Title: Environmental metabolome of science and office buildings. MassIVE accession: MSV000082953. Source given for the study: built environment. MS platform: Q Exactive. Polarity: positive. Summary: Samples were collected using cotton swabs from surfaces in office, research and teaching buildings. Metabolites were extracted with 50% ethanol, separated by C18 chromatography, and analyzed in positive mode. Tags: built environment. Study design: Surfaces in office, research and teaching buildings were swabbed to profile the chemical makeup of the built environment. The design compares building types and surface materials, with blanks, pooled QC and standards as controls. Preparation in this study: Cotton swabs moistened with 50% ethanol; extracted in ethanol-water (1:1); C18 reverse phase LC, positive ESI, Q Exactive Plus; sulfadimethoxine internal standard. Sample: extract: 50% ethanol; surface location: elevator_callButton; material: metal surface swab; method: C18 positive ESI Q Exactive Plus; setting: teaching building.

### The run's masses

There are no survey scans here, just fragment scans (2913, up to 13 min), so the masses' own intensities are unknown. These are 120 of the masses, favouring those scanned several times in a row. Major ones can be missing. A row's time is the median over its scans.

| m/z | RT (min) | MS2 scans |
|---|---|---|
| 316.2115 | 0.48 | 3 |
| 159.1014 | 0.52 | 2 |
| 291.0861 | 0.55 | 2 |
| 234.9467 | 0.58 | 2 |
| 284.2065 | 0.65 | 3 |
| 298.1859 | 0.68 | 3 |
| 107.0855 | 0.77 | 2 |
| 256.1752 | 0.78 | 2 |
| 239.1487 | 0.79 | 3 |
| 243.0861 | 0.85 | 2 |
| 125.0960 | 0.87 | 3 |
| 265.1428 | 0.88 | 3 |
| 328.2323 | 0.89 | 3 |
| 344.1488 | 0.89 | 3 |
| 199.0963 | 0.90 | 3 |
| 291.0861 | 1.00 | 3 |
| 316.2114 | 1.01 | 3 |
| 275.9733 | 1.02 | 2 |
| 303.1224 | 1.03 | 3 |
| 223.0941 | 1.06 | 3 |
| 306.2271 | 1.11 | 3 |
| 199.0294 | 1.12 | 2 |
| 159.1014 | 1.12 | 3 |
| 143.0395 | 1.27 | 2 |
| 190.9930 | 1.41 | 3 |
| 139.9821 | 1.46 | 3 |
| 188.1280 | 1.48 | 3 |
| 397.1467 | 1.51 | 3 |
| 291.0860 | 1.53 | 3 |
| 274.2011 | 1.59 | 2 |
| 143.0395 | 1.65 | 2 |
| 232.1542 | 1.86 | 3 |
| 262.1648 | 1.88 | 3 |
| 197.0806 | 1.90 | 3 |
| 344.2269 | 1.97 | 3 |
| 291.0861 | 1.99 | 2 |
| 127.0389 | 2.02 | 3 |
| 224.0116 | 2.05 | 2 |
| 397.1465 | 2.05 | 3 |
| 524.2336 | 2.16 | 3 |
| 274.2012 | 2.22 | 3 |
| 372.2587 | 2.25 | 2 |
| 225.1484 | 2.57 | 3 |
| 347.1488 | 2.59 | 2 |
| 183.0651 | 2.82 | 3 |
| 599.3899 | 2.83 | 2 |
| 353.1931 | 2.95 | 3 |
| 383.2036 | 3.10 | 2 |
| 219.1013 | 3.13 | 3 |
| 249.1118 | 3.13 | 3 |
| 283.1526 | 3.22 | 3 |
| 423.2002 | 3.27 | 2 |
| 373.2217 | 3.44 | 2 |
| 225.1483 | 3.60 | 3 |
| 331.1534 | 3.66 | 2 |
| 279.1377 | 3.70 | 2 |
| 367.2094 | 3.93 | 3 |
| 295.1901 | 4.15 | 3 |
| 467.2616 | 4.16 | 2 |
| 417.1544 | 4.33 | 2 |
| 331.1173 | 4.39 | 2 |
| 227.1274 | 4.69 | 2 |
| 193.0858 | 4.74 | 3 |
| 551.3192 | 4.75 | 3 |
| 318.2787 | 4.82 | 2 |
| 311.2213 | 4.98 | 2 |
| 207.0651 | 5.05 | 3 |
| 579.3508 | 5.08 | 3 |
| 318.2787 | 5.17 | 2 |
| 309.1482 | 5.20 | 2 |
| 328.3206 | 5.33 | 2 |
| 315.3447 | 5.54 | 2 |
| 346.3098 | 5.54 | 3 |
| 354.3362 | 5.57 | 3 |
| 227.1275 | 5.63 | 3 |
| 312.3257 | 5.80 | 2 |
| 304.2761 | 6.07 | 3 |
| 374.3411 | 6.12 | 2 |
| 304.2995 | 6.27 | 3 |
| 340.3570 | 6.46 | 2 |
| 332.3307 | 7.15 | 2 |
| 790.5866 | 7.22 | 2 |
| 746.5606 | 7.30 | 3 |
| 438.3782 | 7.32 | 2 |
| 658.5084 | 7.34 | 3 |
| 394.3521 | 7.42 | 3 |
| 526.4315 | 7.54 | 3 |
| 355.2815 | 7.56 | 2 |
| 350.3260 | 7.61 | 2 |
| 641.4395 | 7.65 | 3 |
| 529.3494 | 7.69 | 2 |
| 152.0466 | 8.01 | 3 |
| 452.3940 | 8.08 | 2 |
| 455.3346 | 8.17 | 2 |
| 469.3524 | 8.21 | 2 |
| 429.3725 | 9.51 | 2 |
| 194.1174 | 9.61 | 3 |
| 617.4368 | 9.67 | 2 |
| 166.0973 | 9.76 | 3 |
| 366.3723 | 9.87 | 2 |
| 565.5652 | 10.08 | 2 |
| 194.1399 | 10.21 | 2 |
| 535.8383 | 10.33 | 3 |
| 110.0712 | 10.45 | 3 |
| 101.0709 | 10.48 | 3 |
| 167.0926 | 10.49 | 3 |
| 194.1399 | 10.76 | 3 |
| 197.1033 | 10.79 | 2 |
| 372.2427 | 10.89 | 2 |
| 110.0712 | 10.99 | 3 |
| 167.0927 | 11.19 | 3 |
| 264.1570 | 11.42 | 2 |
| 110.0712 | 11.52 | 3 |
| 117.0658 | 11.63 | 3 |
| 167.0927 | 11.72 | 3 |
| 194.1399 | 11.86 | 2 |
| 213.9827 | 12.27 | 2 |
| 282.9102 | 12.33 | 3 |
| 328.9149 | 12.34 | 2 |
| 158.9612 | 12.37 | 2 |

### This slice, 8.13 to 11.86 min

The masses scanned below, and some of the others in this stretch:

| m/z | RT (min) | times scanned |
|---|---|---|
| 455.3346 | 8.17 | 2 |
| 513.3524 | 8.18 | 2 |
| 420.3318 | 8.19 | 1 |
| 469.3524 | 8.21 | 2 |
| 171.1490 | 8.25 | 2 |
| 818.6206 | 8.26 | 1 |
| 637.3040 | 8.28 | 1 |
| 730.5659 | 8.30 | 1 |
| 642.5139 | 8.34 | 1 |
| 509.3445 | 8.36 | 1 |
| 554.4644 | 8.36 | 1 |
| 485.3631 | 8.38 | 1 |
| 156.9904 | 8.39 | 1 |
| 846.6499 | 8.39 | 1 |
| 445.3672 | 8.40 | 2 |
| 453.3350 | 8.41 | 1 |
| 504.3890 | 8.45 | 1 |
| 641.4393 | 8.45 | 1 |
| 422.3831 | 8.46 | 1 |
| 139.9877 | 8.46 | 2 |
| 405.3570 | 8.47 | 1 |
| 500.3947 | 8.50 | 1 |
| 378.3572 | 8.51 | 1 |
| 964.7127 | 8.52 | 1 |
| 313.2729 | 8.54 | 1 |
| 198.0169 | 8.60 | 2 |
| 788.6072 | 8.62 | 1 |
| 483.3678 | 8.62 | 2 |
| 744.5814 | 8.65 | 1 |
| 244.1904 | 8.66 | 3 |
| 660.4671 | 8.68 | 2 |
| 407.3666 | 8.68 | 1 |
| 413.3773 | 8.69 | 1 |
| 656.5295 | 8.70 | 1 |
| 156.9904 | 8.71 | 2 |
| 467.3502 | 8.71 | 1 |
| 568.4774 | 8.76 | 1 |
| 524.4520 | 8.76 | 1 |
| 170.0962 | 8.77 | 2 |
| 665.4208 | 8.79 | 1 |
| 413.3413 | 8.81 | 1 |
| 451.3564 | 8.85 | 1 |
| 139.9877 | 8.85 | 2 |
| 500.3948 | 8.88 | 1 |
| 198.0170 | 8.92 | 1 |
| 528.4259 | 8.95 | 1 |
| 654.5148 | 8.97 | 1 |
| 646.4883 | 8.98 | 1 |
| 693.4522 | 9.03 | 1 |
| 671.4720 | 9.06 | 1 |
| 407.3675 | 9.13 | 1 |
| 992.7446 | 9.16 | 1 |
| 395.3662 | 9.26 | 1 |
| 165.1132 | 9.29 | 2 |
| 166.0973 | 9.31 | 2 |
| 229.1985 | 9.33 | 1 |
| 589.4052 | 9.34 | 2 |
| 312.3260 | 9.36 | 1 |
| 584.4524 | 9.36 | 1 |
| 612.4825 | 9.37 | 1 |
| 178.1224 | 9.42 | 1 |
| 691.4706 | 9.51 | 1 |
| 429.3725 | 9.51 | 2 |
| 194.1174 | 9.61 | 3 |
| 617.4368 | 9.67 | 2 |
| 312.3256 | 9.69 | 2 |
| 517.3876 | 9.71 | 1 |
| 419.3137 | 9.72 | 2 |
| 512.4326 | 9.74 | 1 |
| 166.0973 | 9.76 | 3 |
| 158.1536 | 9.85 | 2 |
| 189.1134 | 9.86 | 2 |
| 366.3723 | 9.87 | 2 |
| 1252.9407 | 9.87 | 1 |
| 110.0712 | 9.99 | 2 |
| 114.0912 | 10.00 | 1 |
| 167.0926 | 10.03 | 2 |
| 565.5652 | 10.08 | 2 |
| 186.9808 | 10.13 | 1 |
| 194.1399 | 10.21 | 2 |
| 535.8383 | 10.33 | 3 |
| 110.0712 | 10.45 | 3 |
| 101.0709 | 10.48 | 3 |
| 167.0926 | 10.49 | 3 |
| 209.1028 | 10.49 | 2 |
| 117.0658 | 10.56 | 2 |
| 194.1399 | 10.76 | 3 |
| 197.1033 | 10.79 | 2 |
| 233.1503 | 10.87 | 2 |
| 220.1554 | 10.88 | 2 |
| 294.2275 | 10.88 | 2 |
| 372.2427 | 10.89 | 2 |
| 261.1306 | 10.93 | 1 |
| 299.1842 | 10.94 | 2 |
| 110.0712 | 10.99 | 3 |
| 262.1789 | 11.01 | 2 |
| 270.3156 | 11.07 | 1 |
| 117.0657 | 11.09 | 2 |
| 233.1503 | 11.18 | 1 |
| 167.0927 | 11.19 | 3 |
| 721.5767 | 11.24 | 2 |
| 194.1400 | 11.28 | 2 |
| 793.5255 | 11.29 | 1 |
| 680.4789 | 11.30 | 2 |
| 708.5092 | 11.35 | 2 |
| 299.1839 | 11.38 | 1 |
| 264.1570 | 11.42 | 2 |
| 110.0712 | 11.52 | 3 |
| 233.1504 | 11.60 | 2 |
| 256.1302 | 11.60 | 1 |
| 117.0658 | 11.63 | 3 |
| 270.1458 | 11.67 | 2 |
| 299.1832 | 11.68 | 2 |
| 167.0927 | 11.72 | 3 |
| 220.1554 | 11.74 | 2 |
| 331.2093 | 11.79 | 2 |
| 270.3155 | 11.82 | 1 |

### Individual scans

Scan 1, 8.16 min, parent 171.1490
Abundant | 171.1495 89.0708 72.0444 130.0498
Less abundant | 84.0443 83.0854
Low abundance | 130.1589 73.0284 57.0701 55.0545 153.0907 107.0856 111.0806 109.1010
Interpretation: [M+H]+ of C9H18N2O; a weak lead is 3-Cyclohexyl-1,1-dimethylurea, CN(C)C(=O)NC1CCCCC1 or something close to it.
Possible structures for C9H18N2O [M+H]+ (probability): 3-Cyclohexyl-1,1-dimethylurea, CN(C)C(=O)NC1CCCCC1: 0.26 | something else: 0.74
Fragment ions: 55.0545: C4H7+ loss of C5H12N2O | 57.0701: C4H9+ loss of C5H10N2O | 72.0444: C3H6NO+ loss of C6H13N | 83.0854: C6H11+ loss of C3H8N2O | 84.0443: C4H6NO+ loss of C5H13N | 89.0708: C3H9N2O+ loss of C6H10 | 171.1495: precursor

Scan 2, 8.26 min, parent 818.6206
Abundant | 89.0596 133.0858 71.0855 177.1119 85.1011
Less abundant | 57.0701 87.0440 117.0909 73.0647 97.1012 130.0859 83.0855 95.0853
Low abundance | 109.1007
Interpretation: Likely formula C41H84O14 ([M+NH4]+, ion C41H88NO14+). Likely class: Organooxygen compounds.
Possible structures for C41H84O14 [M+NH4]+ (probability): CCCCCCCCCCCCCCCOCCOCCOCCOCCOCCOCCOCCOCCOCCOCCOCCOCCOCCO: 0.51 | something else: 0.49
Fragment ions: 57.0701: C4H9+ | 71.0855: C5H11+ | 73.0647: C4H9O+ | 83.0855: C6H11+ | 85.1011: C6H13+ | 87.0440: C4H7O2+ | 89.0596: C4H9O2+ | 95.0853: C7H11+ | 97.1012: C7H13+ | 109.1007: C8H13+ | 117.0909: C6H13O2+ | 133.0858: C6H13O3+ | 177.1119: C8H17O4+

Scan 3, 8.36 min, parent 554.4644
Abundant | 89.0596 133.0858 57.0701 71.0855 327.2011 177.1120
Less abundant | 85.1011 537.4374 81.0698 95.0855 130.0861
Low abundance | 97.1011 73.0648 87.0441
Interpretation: Composition C29H64NO8+; not identified further. Likely class: Organooxygen compounds.
Fragment ions: 57.0701: C4H9+ | 71.0855: C5H11+ | 73.0648: C4H9O+ | 81.0698: C6H9+ | 85.1011: C6H13+ | 87.0441: C4H7O2+ | 95.0855: C7H11+ | 97.1011: C7H13+ | 327.2011: C14H31O8+

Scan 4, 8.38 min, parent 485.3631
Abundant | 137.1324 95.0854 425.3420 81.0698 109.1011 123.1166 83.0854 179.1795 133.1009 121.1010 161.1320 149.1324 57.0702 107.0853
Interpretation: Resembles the [M+H-H2O]+ spectrum of Betulinic Acid (C=C(C)C1CCC2(C(=O)O)CCC3(C)C(CCC4C5(C)CCC(O)C(C)(C)C5CCC43C)C12, m/z 439.3571); the precursor differs by +CH2O2. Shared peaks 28, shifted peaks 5. Ion formula C31H49O4+. The formula is firmer than the structure.
Fragment ions: 57.0702: C4H9+ | 81.0698: C6H9+ | 83.0854: C6H11+ | 95.0854: C7H11+ | 107.0853: C8H11+ | 109.1011: C8H13+ | 121.1010: C9H13+ | 123.1166: C9H15+ | 133.1009: C10H13+ | 137.1324: C10H17+ | 149.1324: C11H17+ | 161.1320: C12H17+ | 179.1795: C13H23+

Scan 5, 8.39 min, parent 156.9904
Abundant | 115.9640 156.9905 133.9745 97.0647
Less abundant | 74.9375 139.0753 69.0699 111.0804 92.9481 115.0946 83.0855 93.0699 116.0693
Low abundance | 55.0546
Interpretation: Not annotated.

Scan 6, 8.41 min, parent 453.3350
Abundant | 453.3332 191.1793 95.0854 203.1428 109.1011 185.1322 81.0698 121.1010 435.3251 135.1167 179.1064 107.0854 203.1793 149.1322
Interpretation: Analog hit: Ursolic acid | CC1CCC2(C(=O)O)CCC3(C)C(=CCC4C5(C)CCC(O)C(C)(C)C5CCC43C)C2C1C | [M+H-H2O]+ | delta +13.9793 | +O -H2. 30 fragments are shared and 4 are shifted. That gives C30H45O3+. Most simply CH2 oxidized to a carbonyl, position undetermined. The scaffold is a hypothesis.
Fragment ions: 81.0698: C6H9+ | 95.0854: C7H11+ | 107.0854: C8H11+ | 109.1011: C8H13+ | 121.1010: C9H13+ | 135.1167: C10H15+ | 149.1322: C11H17+ | 191.1793: C14H23+ | 203.1428: C14H19O+ | 203.1793: C15H23+ | 453.3332: precursor

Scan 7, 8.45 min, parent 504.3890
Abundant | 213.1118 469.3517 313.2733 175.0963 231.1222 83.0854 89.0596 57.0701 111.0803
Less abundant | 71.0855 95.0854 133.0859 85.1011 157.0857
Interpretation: Likely formula C27H50O7 ([M+NH4]+, ion C27H54NO7+).
Fragment ions: 57.0701: C4H9+ | 71.0855: C5H11+ | 83.0854: C6H11+ | 85.1011: C6H13+ | 95.0854: C7H11+ | 111.0803: C7H11O+ | 157.0857: C8H13O3+ | 175.0963: C8H15O4+ | 213.1118: C11H17O4+ | 231.1222: C11H19O5+ | 313.2733: C19H37O3+ loss of C8H17NO4 | 469.3517: C27H49O6+ loss of H2O + NH3

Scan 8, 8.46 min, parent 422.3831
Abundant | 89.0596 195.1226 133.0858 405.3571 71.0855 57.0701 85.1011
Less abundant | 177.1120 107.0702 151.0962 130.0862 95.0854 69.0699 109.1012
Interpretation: [M+NH4]+ of C23H48O5; a weak lead is 2-[2-[2-(2-pentadecoxyethoxy)ethoxy]ethoxy]ethanol, CCCCCCCCCCCCCCCOCCOCCOCCOCCO or something close to it. Likely class: Organooxygen compounds.
Fragment ions: 57.0701: C4H9+ | 69.0699: C5H9+ | 71.0855: C5H11+ | 85.1011: C6H13+ | 95.0854: C7H11+ | 107.0702: C4H11O3+ | 109.1012: C8H13+ | 151.0962: C6H15O4+ | 195.1226: C8H19O5+ | 405.3571: C23H49O5+ loss of NH3

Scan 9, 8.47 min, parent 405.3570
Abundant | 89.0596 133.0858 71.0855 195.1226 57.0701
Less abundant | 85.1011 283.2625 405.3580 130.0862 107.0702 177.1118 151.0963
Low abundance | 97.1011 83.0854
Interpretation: Elutes with scan 8, and together they fit one molecule, C23H48O5, as [M+NH4]+ there and [M+H]+ here. The ion is then C23H49O5+.
Fragment ions: 57.0701: C4H9+ | 71.0855: C5H11+ | 83.0854: C6H11+ | 85.1011: C6H13+ | 97.1011: C7H13+ | 107.0702: C4H11O3+ | 151.0963: C6H15O4+ | 195.1226: C8H19O5+ | 405.3580: precursor

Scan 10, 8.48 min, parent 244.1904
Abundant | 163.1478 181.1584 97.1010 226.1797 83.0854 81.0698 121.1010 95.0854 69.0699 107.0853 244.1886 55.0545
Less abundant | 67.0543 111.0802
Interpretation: Composition C13H26NO3+; not identified further. Likely class: Fatty Acyls.
Fragment ions: 55.0545: C4H7+ loss of C9H19NO3 | 67.0543: C5H7+ loss of C8H19NO3 | 69.0699: C5H9+ loss of C8H17NO3 | 81.0698: C6H9+ loss of C7H17NO3 | 83.0854: C6H11+ loss of C7H15NO3 | 95.0854: C7H11+ loss of C6H15NO3 | 97.1010: C7H13+ loss of C6H13NO3 | 107.0853: C8H11+ | 111.0802: C7H11O+ loss of C6H15NO2 | 121.1010: C9H13+ | 163.1478: C12H19+ | 181.1584: C12H21O+ loss of CH5NO2 | 226.1797: C13H24NO2+ loss of H2O | 244.1886: precursor

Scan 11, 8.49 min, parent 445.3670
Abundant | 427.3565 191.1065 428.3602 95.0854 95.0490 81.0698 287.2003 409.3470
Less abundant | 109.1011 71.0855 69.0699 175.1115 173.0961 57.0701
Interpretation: Likely formula C29H48O3 ([M+H]+, ion C29H49O3+). Likely class: Steroids and steroid derivatives.
Fragment ions: 57.0701: C4H9+ | 69.0699: C5H9+ | 71.0855: C5H11+ | 81.0698: C6H9+ | 95.0490: C6H7O+ | 95.0854: C7H11+ | 109.1011: C8H13+ | 173.0961: C12H13O+ | 175.1115: C12H15O+ | 191.1065: C12H15O2+ | 287.2003: C19H27O2+ loss of C10H22O | 409.3470: C29H45O+ loss of 2 H2O | 427.3565: C29H47O2+ loss of H2O

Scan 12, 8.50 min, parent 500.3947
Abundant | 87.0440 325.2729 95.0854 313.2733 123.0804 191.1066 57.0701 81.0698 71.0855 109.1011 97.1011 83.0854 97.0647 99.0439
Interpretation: Ion formula probably C28H54NO6+.
Fragment ions: 57.0701: C4H9+ | 71.0855: C5H11+ | 81.0698: C6H9+ | 83.0854: C6H11+ | 87.0440: C4H7O2+ | 95.0854: C7H11+ | 97.0647: C6H9O+ | 97.1011: C7H13+ | 99.0439: C5H7O2+ | 109.1011: C8H13+ | 123.0804: C8H11O+ | 191.1066: C12H15O2+ | 313.2733: C19H37O3+ loss of C9H17NO3 | 325.2729: C20H37O3+ loss of C8H17NO3

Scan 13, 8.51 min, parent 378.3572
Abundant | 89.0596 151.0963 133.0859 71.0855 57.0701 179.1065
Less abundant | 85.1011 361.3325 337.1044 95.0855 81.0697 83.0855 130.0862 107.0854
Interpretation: Likely formula C21H44O4 ([M+NH4]+, ion C21H48NO4+).
Fragment ions: 57.0701: C4H9+ | 71.0855: C5H11+ | 81.0697: C6H9+ | 83.0855: C6H11+ | 85.1011: C6H13+ | 95.0855: C7H11+ | 107.0854: C8H11+ | 151.0963: C6H15O4+

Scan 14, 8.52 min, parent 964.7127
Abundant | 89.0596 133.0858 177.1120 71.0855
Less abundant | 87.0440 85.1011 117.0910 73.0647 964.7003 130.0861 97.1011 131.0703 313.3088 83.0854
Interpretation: Likely formula C48H98O17 ([M+NH4]+, ion C48H102NO17+).
Fragment ions: 71.0855: C5H11+ | 73.0647: C4H9O+ | 83.0854: C6H11+ | 85.1011: C6H13+ | 87.0440: C4H7O2+ | 89.0596: C4H9O2+ | 97.1011: C7H13+ | 117.0910: C6H13O2+ | 131.0703: C6H11O3+ | 133.0858: C6H13O3+ | 177.1120: C8H17O4+ | 313.3088: C20H41O2+

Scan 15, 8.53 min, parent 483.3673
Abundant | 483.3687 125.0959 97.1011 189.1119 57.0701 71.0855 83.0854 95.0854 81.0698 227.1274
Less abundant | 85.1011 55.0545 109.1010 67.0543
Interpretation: Ion formula probably C28H51O6+. May be an in-source fragment.
Fragment ions: 55.0545: C4H7+ | 57.0701: C4H9+ | 67.0543: C5H7+ | 71.0855: C5H11+ | 81.0698: C6H9+ | 83.0854: C6H11+ | 85.1011: C6H13+ | 95.0854: C7H11+ | 97.1011: C7H13+ | 109.1010: C8H13+ | 125.0959: C8H13O+ | 189.1119: C9H17O4+ | 227.1274: C12H19O4+ | 483.3687: precursor

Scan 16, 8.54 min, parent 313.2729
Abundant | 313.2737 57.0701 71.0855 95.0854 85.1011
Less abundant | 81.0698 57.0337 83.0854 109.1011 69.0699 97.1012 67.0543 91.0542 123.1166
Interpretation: Composition C19H37O3+; not identified further. Likely class: Glycerolipids.
Fragment ions: 57.0337: C3H5O+ | 57.0701: C4H9+ | 67.0543: C5H7+ | 69.0699: C5H9+ | 71.0855: C5H11+ | 81.0698: C6H9+ | 83.0854: C6H11+ | 85.1011: C6H13+ | 91.0542: C7H7+ | 95.0854: C7H11+ | 97.1012: C7H13+ | 109.1011: C8H13+ | 123.1166: C9H15+ loss of C10H22O3 | 313.2737: precursor

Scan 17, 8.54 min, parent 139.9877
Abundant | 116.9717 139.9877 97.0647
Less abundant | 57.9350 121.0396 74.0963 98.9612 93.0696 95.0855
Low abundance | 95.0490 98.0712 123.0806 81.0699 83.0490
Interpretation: Likely inorganic or metal-containing ion. This scan alone may not settle the call.

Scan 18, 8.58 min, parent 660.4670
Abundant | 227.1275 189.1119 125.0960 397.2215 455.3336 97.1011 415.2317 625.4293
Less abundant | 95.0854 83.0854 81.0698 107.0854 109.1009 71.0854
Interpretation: Likely formula C35H62O10 ([M+NH4]+, ion C35H66NO10+).
Fragment ions: 71.0854: C5H11+ | 81.0698: C6H9+ | 83.0854: C6H11+ | 95.0854: C7H11+ | 97.1011: C7H13+ | 107.0854: C8H11+ | 109.1009: C8H13+ | 125.0960: C8H13O+ | 189.1119: C9H17O4+ | 227.1275: C12H19O4+ | 415.2317: C21H35O8+ | 625.4293: C35H61O9+ loss of H2O + NH3

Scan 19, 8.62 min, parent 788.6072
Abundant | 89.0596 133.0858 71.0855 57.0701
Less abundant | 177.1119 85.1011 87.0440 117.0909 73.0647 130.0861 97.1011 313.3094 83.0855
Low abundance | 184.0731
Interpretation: Likely formula C40H82O13 ([M+NH4]+, ion C40H86NO13+). Likely class: Organooxygen compounds.
Fragment ions: 57.0701: C4H9+ | 71.0855: C5H11+ | 73.0647: C4H9O+ | 83.0855: C6H11+ | 85.1011: C6H13+ | 87.0440: C4H7O2+ | 89.0596: C4H9O2+ | 97.1011: C7H13+ | 117.0909: C6H13O2+ | 133.0858: C6H13O3+ | 177.1119: C8H17O4+ | 313.3094: C20H41O2+

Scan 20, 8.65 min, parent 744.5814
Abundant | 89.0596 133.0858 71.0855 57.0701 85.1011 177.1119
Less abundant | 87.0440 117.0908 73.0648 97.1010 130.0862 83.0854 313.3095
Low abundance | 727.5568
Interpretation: Likely formula C38H78O12 ([M+NH4]+, ion C38H82NO12+). Likely class: Organooxygen compounds.
Possible structures for C38H78O12 [M+NH4]+ (probability): CCCCCCCCCCCCCCCCOCCOCCOCCOCCOCCOCCOCCOCCOCCOCCOCCO: 0.44 | something else: 0.56
Fragment ions: 57.0701: C4H9+ | 71.0855: C5H11+ | 73.0648: C4H9O+ | 83.0854: C6H11+ | 85.1011: C6H13+ | 87.0440: C4H7O2+ | 89.0596: C4H9O2+ | 97.1010: C7H13+ | 117.0908: C6H13O2+ | 133.0858: C6H13O3+ | 177.1119: C8H17O4+ | 313.3095: C20H41O2+ | 727.5568: C38H79O12+ loss of NH3

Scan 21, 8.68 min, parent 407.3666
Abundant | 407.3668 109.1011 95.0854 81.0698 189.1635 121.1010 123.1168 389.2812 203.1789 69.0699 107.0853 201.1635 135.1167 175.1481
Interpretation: Composition C30H47+; not identified further.
Fragment ions: 69.0699: C5H9+ | 81.0698: C6H9+ | 95.0854: C7H11+ | 107.0853: C8H11+ | 109.1011: C8H13+ | 121.1010: C9H13+ | 123.1168: C9H15+ | 135.1167: C10H15+ | 175.1481: C13H19+ | 189.1635: C14H21+ | 201.1635: C15H21+ | 203.1789: C15H23+ | 407.3668: precursor

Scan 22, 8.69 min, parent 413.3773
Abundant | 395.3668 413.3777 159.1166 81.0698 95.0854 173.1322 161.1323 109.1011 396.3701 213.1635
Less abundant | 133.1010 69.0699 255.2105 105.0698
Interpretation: Level 3: related to the [M+H-H2O]+ ion of 7alpha-Hydroxycholesterol, CC(C)CCCC(C)C1CCC2C3C(O)C=C4CC(O)CCC4(C)C3CCC12C, with +C2H4 (+28.0313 Da). 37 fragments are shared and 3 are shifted. That gives C29H49O+.
Fragment ions: 69.0699: C5H9+ | 81.0698: C6H9+ | 95.0854: C7H11+ | 105.0698: C8H9+ | 109.1011: C8H13+ | 133.1010: C10H13+ | 159.1166: C12H15+ | 161.1323: C12H17+ | 173.1322: C13H17+ | 213.1635: C16H21+ | 255.2105: C19H27+ loss of C10H22O | 395.3668: C29H47+ loss of H2O | 413.3777: precursor

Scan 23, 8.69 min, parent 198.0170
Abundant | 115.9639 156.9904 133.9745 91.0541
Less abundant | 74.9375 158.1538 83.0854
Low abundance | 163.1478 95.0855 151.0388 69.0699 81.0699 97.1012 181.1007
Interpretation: Unassigned.

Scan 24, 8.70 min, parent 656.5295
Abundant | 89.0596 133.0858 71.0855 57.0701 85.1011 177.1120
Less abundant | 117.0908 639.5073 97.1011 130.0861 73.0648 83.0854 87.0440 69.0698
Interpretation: Composition C34H74NO10+; not identified further. Likely class: Organooxygen compounds.
Fragment ions: 57.0701: C4H9+ | 69.0698: C5H9+ | 71.0855: C5H11+ | 73.0648: C4H9O+ | 83.0854: C6H11+ | 85.1011: C6H13+ | 87.0440: C4H7O2+ | 97.1011: C7H13+ | 117.0908: C6H13O2+

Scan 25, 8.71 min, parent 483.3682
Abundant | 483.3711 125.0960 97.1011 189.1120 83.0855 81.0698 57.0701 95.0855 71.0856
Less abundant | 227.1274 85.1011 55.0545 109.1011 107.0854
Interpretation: Ranked ion formulas (unconfirmed): C28H51O6+ 0.82. The first would be C28H50O6 as [M+H]+. Assuming C28H51O6+: fragment formulas: 227.1274 C12H19O4+, 189.1120 C9H17O4+, 125.0960 C8H13O+, 109.1011 C8H13+, 107.0854 C8H11+, 97.1011 C7H13+, 95.0855 C7H11+, 85.1011 C6H13+, 83.0855 C6H11+, 81.0698 C6H9+, 71.0856 C5H11+, 57.0701 C4H9+, 55.0545 C4H7+.

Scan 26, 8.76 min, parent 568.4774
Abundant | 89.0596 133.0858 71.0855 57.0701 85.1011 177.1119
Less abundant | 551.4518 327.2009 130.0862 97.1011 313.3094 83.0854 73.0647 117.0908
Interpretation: Composition C30H66NO8+; not identified further. Likely class: Organooxygen compounds.
Fragment ions: 57.0701: C4H9+ | 71.0855: C5H11+ | 73.0647: C4H9O+ | 83.0854: C6H11+ | 85.1011: C6H13+ | 97.1011: C7H13+ | 117.0908: C6H13O2+ | 327.2009: C14H31O8+ | 551.4518: C30H63O8+ loss of NH3

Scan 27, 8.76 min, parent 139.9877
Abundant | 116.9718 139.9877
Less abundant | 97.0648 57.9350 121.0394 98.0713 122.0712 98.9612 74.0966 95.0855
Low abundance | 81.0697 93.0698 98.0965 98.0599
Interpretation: Likely inorganic or metal-containing ion. This scan alone may not settle the call.

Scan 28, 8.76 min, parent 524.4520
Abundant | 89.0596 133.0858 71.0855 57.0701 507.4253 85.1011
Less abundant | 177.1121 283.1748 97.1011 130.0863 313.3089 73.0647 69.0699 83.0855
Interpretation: Likely formula C28H58O7 ([M+NH4]+, ion C28H62NO7+). Likely class: Organooxygen compounds.
Possible structures for C28H58O7 [M+NH4]+ (probability): CCCCCCCCCCCCCCCCOCCOCCOCCOCCOCCOCCO: 0.49 | something else: 0.51
Fragment ions: 57.0701: C4H9+ | 69.0699: C5H9+ | 71.0855: C5H11+ | 73.0647: C4H9O+ | 83.0855: C6H11+ | 85.1011: C6H13+ | 97.1011: C7H13+ | 283.1748: C12H27O7+ | 507.4253: C28H59O7+ loss of NH3

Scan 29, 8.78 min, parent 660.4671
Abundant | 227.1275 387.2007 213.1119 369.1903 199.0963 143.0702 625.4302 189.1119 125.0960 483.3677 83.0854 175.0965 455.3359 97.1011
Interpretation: Ion formula probably C35H66NO10+.
Fragment ions: 83.0854: C6H11+ | 97.1011: C7H13+ | 125.0960: C8H13O+ | 143.0702: C7H11O3+ | 175.0965: C8H15O4+ | 189.1119: C9H17O4+ | 199.0963: C10H15O4+ | 213.1119: C11H17O4+ | 227.1275: C12H19O4+ | 387.2007: C19H31O8+ | 455.3359: C26H47O6+ | 483.3677: C28H51O6+ loss of C7H15NO4 | 625.4302: C35H61O9+ loss of H2O + NH3

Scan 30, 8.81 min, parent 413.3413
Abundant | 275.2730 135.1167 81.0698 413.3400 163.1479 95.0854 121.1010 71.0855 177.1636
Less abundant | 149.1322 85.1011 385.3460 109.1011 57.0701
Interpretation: Composition C28H45O2+; not identified further.
Fragment ions: 57.0701: C4H9+ | 71.0855: C5H11+ | 81.0698: C6H9+ | 85.1011: C6H13+ | 95.0854: C7H11+ | 109.1011: C8H13+ | 121.1010: C9H13+ | 135.1167: C10H15+ | 149.1322: C11H17+ | 163.1479: C12H19+ | 177.1636: C13H21+ | 275.2730: C20H35+ loss of C8H10O2 | 385.3460: C27H45O+ loss of CO | 413.3400: precursor

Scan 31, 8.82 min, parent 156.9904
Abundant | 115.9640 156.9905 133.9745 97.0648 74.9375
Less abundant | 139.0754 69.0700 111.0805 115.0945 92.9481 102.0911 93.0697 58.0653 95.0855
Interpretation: Likely inorganic or metal-containing ion. This scan alone may not settle the call.

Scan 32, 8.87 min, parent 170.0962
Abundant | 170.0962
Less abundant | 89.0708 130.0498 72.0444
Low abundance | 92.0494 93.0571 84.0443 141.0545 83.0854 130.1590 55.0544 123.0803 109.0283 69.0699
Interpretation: Composition C12H12N+; not identified further. May be an in-source fragment.

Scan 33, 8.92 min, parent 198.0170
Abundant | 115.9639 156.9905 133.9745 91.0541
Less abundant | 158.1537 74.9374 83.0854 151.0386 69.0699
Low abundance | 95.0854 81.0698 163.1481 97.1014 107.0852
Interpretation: Not annotated.

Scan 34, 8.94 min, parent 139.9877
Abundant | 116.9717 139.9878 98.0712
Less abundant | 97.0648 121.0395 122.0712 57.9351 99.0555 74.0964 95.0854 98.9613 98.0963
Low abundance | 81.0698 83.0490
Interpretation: Likely inorganic or metal-containing ion. This scan alone may not settle the call.

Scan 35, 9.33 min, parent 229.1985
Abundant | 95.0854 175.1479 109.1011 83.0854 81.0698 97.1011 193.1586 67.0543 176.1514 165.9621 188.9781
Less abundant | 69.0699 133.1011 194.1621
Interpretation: Composition C13H26NO2+; not identified further. The selected precursor is its M+1 isotope peak.

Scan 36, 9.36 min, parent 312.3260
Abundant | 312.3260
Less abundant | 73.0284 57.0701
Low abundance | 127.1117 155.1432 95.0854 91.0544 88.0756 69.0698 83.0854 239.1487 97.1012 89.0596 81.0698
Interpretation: Ion formula probably C20H42NO+.
Fragment ions: 57.0701: C4H9+ | 69.0698: C5H9+ | 81.0698: C6H9+ | 83.0854: C6H11+ | 88.0756: C4H10NO+ | 95.0854: C7H11+ | 97.1012: C7H13+ | 127.1117: C8H15O+ loss of C12H27N | 155.1432: C10H19O+ loss of C10H23N | 312.3260: precursor

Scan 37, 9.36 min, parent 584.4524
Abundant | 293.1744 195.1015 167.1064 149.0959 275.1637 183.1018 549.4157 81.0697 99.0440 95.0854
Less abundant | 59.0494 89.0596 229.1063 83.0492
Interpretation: Ion formula probably C33H62NO7+.
Fragment ions: 59.0494: C3H7O+ | 81.0697: C6H9+ | 83.0492: C5H7O+ | 95.0854: C7H11+ | 99.0440: C5H7O2+ | 149.0959: C10H13O+ | 167.1064: C10H15O2+ | 183.1018: C10H15O3+ | 195.1015: C11H15O3+ | 229.1063: C11H17O5+ | 275.1637: C17H23O3+ | 293.1744: C17H25O4+ | 549.4157: C33H57O6+ loss of H2O + NH3

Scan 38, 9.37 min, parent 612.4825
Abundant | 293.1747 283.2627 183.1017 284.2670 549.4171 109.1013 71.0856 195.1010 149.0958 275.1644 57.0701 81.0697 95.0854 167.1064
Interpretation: Likely formula C35H62O7 ([M+NH4]+, ion C35H66NO7+).
Fragment ions: 57.0701: C4H9+ | 71.0856: C5H11+ | 81.0697: C6H9+ | 95.0854: C7H11+ | 109.1013: C8H13+ | 149.0958: C10H13O+ | 167.1064: C10H15O2+ | 183.1017: C10H15O3+ | 195.1010: C11H15O3+ | 275.1644: C17H23O3+ | 283.2627: C18H35O2+ | 293.1747: C17H25O4+

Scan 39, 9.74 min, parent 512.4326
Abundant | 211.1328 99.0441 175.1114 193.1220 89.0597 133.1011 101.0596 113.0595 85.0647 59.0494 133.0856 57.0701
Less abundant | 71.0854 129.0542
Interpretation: Likely formula C30H54O5 ([M+NH4]+, ion C30H58NO5+).
Fragment ions: 57.0701: C4H9+ | 59.0494: C3H7O+ | 71.0854: C5H11+ | 85.0647: C5H9O+ | 99.0441: C5H7O2+ | 101.0596: C5H9O2+ | 113.0595: C6H9O2+ | 129.0542: C6H9O3+ | 133.1011: C10H13+ | 175.1114: C12H15O+ | 193.1220: C12H17O2+ | 211.1328: C12H19O3+

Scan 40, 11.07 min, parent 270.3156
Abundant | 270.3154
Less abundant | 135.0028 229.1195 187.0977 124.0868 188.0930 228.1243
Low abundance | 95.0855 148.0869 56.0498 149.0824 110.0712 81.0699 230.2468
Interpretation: Ion formula probably C18H40N+. The call may need more than this one scan.

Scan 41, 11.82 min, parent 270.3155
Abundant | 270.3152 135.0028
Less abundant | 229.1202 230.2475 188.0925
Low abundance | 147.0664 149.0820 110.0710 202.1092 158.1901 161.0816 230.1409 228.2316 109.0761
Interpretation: Ion formula probably C18H40N+. The call may need more than this one scan.

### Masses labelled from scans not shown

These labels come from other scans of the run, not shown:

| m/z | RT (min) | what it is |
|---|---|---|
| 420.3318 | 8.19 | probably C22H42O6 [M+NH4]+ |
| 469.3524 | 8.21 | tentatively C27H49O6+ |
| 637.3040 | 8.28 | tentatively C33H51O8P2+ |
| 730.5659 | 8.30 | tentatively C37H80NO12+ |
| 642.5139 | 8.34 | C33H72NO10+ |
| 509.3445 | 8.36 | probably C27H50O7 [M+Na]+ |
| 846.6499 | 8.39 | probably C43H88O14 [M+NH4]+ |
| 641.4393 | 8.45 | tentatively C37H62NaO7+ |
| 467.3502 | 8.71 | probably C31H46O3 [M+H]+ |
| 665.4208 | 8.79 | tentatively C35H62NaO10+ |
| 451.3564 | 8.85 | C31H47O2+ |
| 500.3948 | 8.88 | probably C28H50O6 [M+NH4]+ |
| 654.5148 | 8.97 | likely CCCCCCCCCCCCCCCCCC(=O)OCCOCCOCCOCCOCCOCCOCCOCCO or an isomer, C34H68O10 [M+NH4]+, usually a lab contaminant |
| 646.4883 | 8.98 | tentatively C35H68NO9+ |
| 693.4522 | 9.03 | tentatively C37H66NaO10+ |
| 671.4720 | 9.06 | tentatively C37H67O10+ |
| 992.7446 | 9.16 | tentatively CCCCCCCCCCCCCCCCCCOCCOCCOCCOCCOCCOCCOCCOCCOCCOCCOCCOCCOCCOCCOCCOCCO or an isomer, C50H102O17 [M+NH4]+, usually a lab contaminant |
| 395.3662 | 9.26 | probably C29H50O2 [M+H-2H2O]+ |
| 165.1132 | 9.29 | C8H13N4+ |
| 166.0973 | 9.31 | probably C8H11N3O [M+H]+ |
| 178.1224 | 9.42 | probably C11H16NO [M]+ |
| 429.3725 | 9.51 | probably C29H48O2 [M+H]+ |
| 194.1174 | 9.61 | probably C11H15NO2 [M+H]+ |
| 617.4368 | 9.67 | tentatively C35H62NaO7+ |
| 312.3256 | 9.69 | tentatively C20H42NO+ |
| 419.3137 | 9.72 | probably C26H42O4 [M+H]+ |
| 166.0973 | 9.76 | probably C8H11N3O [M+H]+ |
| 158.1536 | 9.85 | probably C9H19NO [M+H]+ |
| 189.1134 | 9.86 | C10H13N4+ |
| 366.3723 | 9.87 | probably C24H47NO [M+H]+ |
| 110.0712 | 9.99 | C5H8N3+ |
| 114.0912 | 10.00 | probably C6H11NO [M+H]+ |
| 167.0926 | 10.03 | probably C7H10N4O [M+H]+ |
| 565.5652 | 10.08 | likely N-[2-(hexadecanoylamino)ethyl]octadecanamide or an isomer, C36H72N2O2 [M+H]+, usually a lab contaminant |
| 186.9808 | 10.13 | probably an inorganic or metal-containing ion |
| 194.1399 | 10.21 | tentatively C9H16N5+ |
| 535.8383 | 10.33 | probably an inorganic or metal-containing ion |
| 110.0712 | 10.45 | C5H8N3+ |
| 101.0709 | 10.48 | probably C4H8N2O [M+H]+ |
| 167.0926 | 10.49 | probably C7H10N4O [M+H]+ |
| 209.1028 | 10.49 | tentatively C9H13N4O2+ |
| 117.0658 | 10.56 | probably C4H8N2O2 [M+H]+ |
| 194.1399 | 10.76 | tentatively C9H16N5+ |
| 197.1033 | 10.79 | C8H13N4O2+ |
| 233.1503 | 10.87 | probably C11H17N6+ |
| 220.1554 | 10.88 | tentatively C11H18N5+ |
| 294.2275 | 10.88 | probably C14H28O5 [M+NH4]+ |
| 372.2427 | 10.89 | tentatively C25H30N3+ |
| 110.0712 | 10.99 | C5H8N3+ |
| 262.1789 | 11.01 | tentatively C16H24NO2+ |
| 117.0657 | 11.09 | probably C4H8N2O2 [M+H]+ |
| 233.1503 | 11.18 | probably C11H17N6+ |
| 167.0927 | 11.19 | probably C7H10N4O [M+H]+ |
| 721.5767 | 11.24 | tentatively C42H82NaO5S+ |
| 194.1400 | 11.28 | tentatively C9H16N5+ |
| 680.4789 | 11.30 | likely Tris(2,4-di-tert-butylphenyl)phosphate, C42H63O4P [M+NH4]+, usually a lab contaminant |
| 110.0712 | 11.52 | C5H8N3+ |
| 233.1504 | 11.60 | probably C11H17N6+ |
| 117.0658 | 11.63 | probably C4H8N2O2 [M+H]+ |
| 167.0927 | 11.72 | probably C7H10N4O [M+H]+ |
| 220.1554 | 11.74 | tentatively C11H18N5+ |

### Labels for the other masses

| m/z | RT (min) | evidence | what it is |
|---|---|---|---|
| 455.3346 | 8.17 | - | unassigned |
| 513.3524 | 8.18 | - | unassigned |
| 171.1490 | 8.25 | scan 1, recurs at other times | tentatively 3-Cyclohexyl-1,1-dimethylurea or an isomer, C9H18N2O [M+H]+ (perhaps background, or a peak's tail) |
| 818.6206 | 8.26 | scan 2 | probably C41H84O14 [M+NH4]+ |
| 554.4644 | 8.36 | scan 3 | C29H64NO8+ |
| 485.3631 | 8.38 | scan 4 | C31H49O4+ |
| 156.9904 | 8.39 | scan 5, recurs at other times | unassigned (perhaps background, or a peak's tail) |
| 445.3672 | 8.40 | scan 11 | probably C29H48O3 [M+H]+ |
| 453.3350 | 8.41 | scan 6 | C30H45O3+ |
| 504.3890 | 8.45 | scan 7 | probably C27H50O7 [M+NH4]+ |
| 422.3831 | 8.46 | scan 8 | tentatively 2-[2-[2-(2-pentadecoxyethoxy)ethoxy]ethoxy]ethanol or an isomer, C23H48O5 [M+NH4]+, usually a lab contaminant |
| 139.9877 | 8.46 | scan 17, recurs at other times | probably an inorganic or metal-containing ion (perhaps background, or a peak's tail) |
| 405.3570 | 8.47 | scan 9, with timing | probably [M+H]+ of the molecule that gives 422.3831 (C23H48O5), usually a lab contaminant |
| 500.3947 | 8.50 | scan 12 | tentatively C28H54NO6+ |
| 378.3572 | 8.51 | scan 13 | probably C21H44O4 [M+NH4]+ |
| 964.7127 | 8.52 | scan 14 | probably C48H98O17 [M+NH4]+ |
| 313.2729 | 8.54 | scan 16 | C19H37O3+ |
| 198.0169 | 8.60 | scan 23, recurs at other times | unassigned (perhaps background, or a peak's tail) |
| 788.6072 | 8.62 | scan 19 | probably C40H82O13 [M+NH4]+, in a PEG-type series, so probably a contaminant |
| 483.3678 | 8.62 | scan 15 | tentatively C28H51O6+ |
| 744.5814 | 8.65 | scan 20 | probably C38H78O12 [M+NH4]+, in a PEG-type series, so probably a contaminant |
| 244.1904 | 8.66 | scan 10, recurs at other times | C13H26NO3+ (perhaps background, or a peak's tail) |
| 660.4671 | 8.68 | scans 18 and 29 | probably C35H62O10 [M+NH4]+ |
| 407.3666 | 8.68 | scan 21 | C30H47+ |
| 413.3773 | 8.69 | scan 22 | C29H49O+ |
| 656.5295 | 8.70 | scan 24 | C34H74NO10+, in a PEG-type series, so probably a contaminant |
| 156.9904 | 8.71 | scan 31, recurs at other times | probably an inorganic or metal-containing ion (perhaps background, or a peak's tail) |
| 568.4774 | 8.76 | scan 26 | C30H66NO8+, in a PEG-type series, so probably a contaminant |
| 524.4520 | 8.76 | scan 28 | probably C28H58O7 [M+NH4]+, in a PEG-type series, so probably a contaminant |
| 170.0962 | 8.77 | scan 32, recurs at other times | probably C12H12N+ (perhaps background, or a peak's tail) |
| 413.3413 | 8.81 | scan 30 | C28H45O2+ |
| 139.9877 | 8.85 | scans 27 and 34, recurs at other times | probably an inorganic or metal-containing ion (perhaps background, or a peak's tail) |
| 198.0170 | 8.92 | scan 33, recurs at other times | unassigned (perhaps background, or a peak's tail) |
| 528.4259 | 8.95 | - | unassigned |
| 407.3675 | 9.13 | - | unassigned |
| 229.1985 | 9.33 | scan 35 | perhaps an isotope peak of C13H26NO2+ |
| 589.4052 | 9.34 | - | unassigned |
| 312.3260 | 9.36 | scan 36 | tentatively C20H42NO+ |
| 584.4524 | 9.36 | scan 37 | tentatively C33H62NO7+ |
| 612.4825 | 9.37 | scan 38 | probably C35H62O7 [M+NH4]+ |
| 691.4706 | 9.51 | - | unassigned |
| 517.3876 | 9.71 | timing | probably [M+Na]+ of the molecule that gives 512.4326 (C30H54O5) |
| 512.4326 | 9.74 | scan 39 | probably C30H54O5 [M+NH4]+ |
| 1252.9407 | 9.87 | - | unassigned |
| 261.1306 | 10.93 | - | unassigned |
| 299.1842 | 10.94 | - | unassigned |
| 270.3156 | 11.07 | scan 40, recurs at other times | tentatively C18H40N+ (perhaps background, or a peak's tail) |
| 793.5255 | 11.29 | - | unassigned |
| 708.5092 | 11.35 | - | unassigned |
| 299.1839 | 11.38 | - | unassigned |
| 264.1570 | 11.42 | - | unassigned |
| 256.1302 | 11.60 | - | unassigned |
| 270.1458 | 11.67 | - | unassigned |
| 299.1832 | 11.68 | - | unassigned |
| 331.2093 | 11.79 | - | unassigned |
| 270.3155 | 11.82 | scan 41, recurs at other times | tentatively C18H40N+ (perhaps background, or a peak's tail) |

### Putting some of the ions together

- At 8.46 min, 2 masses probably come from one molecule, tentatively 2-[2-[2-(2-pentadecoxyethoxy)ethoxy]ethoxy]ethanol or an isomer (C23H48O5), usually a lab contaminant: 422.3831 [M+NH4]+ and 405.3570 [M+H]+.
- At 9.74 min, 2 masses probably come from one molecule, C30H54O5: 512.4326 [M+NH4]+ and 517.3876 [M+Na]+.